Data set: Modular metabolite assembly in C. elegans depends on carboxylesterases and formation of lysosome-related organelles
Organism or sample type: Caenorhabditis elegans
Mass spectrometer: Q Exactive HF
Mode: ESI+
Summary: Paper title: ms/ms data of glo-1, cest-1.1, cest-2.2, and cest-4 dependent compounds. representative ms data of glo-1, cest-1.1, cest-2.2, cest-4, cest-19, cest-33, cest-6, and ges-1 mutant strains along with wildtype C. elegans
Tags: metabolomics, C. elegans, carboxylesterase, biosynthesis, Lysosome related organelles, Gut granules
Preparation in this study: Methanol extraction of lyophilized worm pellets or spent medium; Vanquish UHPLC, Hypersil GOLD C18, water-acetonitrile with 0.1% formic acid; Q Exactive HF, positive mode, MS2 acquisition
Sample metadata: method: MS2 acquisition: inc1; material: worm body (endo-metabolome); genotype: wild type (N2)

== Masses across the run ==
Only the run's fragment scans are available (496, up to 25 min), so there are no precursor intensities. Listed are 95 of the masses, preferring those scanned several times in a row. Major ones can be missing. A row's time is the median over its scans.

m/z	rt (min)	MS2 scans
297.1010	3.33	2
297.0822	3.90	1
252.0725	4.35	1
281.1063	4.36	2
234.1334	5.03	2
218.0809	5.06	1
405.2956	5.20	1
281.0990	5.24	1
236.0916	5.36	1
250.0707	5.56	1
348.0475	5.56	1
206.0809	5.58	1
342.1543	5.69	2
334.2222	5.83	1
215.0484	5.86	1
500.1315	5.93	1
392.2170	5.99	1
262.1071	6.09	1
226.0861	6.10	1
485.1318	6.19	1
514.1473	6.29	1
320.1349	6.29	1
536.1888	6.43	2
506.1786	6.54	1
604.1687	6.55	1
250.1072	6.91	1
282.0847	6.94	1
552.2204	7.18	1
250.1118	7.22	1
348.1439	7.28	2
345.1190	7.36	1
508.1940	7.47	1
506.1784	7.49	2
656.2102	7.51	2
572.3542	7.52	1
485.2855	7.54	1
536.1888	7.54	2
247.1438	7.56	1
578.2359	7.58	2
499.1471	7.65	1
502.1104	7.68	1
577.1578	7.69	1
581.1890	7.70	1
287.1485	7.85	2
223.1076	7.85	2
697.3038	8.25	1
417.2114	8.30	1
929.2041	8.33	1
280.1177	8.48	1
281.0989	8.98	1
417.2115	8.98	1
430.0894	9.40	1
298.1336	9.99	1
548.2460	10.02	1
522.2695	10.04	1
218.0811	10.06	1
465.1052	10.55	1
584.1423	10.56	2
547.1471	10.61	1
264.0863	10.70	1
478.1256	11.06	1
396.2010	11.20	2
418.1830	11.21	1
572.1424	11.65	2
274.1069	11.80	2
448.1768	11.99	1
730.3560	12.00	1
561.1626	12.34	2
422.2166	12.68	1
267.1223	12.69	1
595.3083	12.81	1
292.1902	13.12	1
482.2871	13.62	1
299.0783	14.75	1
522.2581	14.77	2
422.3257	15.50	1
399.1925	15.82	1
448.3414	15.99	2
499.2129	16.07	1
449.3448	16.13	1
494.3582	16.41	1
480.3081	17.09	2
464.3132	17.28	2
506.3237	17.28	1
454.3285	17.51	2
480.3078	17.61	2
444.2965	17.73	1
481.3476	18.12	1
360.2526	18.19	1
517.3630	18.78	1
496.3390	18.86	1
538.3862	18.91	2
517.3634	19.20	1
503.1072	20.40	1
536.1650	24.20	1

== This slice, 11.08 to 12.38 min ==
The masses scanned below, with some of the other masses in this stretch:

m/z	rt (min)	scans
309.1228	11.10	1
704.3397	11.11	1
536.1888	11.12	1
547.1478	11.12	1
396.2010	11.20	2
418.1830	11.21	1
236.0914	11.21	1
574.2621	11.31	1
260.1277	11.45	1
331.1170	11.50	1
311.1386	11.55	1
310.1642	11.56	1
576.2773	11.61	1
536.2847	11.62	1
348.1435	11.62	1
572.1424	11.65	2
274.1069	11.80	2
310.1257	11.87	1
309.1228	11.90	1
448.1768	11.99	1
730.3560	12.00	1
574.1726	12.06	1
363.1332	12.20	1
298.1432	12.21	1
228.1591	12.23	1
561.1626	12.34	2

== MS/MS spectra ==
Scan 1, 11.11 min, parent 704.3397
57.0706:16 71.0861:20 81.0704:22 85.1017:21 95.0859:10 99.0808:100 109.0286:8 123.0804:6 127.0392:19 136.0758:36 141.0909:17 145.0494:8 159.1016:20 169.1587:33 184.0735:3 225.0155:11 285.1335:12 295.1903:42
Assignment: [M+H]+ of C33H54NO13P; a weak lead is CCCCCCCCCCC(=O)OC1C(Oc2ccc(C(O)CN)cc2)OC(COC(=O)CC(=O)CCCCC)C(O)C1OP(=O)(O)O or something close to it. (p = 0.50).
Possible structures for C33H54NO13P [M+H]+ (probability): CCCCCCCCCCC(=O)OC1C(Oc2ccc(C(O)CN)cc2)OC(COC(=O)CC(=O)CCCCC)C(O)C1OP(=O)(O)O (0.32) | other (0.68)

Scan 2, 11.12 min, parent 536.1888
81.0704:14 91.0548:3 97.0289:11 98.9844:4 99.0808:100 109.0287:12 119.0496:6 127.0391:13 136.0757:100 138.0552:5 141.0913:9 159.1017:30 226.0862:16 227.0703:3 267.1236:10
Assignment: Small ions: 127.0391 C6H7O3+, 109.0287 C6H5O2+, 99.0808 C6H11O+, 97.0289 C5H5O2+, 81.0704 C6H9+.

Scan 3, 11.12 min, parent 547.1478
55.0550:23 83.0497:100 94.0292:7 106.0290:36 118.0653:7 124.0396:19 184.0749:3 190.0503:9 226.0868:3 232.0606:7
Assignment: [M+H]+ of C25H27N2O10P; a weak lead is CC=C(C)C(=O)OC1C(OP(=O)(O)O)C(O)C(COC(=O)c2cccnc2)OC1n1ccc2ccccc21 or something close to it. (p = 0.52). Class: Indoles and derivatives.
Possible structures for C25H27N2O10P [M+H]+ (probability): CC=C(C)C(=O)OC1C(OP(=O)(O)O)C(O)C(COC(=O)c2cccnc2)OC1n1ccc2ccccc21 (0.19) | CC=C(C)C(=O)OCC1OC(n2ccc3ccccc32)C(OC(=O)c2cccnc2)C(OP(=O)(O)O)C1O (0.10) | other (0.71)

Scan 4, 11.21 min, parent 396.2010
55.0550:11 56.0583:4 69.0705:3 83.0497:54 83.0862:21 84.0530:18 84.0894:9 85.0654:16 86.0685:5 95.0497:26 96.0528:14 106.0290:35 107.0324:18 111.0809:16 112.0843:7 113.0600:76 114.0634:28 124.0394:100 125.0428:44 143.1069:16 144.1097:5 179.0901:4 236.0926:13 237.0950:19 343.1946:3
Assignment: Small ions: 124.0394 C6H6NO2+, 113.0600 C6H9O2+, 95.0497 C6H7O+, 83.0862 C6H11+, 83.0497 C5H7O+. Ranked ion formulas (unconfirmed): C20H30NO7+, score 0.50.

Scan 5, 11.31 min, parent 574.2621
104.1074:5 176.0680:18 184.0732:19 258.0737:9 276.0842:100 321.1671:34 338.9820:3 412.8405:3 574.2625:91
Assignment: C28H41NNaO10+; most likely C28H41NO10 as [M+Na]+. No structure assigned. (p = 0.78)

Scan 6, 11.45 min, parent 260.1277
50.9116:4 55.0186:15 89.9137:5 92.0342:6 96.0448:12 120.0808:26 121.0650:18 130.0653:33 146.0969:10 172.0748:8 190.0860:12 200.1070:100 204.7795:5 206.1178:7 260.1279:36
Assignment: Composition C15H18NO3+; not identified further. (p = 0.99)

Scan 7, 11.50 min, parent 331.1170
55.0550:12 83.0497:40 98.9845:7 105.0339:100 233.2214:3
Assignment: Small ions: 83.0497 C5H7O+, 55.0550 C4H7+.

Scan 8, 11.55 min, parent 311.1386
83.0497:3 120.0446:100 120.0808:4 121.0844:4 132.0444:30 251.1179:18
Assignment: Mass differences fit C2H4O2 to 251.1179. C18H19N2O3+; most likely C18H18N2O3 as [M+H]+. No structure assigned. (p = 0.71)

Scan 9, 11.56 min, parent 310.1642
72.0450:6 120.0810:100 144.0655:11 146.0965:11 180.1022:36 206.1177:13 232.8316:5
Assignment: Ion formula probably C16H24NO5+. (p = 0.56)

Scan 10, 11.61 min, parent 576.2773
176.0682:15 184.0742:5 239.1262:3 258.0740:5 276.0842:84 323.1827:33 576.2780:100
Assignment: C28H43NNaO10+; most likely C28H43NO10 as [M+Na]+. No structure assigned. (p = 0.93) Class: Fatty Acyls.

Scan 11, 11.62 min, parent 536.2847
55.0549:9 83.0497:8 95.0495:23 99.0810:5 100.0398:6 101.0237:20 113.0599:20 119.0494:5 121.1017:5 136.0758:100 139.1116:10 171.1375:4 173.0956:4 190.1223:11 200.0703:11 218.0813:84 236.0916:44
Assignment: Composition C28H42NO9+; not identified further. (p = 0.92) Class: Fatty Acyls.

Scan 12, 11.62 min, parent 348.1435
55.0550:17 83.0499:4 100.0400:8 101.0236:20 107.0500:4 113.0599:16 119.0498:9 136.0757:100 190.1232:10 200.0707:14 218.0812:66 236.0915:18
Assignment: Ion formula probably C18H22NO6+. (p = 0.87)

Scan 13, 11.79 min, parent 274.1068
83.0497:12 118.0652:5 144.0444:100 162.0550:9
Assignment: Ion formula probably C15H16NO4+. (p = 0.50)

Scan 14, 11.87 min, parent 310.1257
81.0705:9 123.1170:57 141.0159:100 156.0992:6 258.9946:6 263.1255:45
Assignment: Ion formula probably C18H17N2O3+. What was isolated is the M+1 isotope of that ion.

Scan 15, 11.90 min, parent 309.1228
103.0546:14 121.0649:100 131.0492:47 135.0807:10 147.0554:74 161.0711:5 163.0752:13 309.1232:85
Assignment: C18H17N2O3+; most likely C18H16N2O3 as [M+H]+. No structure assigned. (p = 0.80).
Possible structures for C18H16N2O3 [M+H]+ (probability): COC(=O)C(Cc1ccccc1)n1cnc2ccccc2c1=O (in silico) (0.16) | other (0.84)

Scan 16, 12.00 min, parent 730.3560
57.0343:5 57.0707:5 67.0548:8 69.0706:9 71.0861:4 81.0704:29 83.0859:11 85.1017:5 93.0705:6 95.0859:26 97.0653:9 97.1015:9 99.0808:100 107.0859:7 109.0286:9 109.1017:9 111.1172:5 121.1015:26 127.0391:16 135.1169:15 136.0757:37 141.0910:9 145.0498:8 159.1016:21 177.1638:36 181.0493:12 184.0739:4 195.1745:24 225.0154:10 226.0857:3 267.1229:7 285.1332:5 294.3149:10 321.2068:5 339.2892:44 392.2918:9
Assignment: Small ions: 135.1169 C10H15+, 121.1015 C9H13+, 99.0808 C6H11O+, 95.0859 C7H11+, 81.0704 C6H9+.

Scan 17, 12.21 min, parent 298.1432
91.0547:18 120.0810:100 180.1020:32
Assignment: C18H20NO3+; most likely C18H19NO3 as [M+H]+. No structure assigned. (p = 0.96). Class: Carboxylic acids and derivatives.
Possible structures for C18H19NO3 [M+H]+ (probability): methyl 3-phenyl-2-[(2-phenylacetyl)amino]propanoate, COC(=O)C(Cc1ccccc1)NC(=O)Cc1ccccc1 (in silico) (0.20) | other (0.80)

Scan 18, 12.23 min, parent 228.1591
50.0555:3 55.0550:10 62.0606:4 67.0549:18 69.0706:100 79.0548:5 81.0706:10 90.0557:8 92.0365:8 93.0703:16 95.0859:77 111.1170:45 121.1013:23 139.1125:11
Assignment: Composition C12H22NO3+; not identified further. (p = 1.00) Class: Carboxylic acids and derivatives.

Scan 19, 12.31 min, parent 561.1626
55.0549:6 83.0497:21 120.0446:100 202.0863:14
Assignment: Small ions: 83.0497 C5H7O+, 55.0549 C4H7+. Ranked ion formulas (unconfirmed): C31H26N2NaO7+, score 0.09.

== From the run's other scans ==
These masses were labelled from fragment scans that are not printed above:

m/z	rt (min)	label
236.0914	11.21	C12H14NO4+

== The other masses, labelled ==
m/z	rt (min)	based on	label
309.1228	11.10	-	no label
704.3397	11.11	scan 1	tentatively CCCCCCCCCCC(=O)OC1C(Oc2ccc(C(O)CN)cc2)OC(COC(=O)CC(=O)CCCCC)C(O)C1OP(=O)(O)O or an isomer, C33H54NO13P [M+H]+
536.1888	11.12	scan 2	no label
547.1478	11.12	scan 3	tentatively CC=C(C)C(=O)OC1C(OP(=O)(O)O)C(O)C(COC(=O)c2cccnc2)OC1n1ccc2ccccc21 or an isomer, C25H27N2O10P [M+H]+
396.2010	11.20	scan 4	no label
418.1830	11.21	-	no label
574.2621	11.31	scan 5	probably C28H41NO10 [M+Na]+
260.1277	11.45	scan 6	C15H18NO3+
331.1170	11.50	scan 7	no label
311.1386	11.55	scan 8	probably C18H18N2O3 [M+H]+
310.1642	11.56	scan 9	tentatively C16H24NO5+
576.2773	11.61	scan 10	probably C28H43NO10 [M+Na]+
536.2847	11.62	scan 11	C28H42NO9+
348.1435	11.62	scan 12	tentatively C18H22NO6+
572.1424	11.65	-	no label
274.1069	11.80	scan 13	tentatively C15H16NO4+
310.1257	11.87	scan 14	perhaps an isotope peak of C18H17N2O3+
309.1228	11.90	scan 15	probably C18H16N2O3 [M+H]+
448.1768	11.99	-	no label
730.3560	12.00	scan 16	no label
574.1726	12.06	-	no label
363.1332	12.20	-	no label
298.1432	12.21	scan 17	probably C18H19NO3 [M+H]+
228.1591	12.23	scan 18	C12H22NO3+
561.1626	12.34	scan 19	no label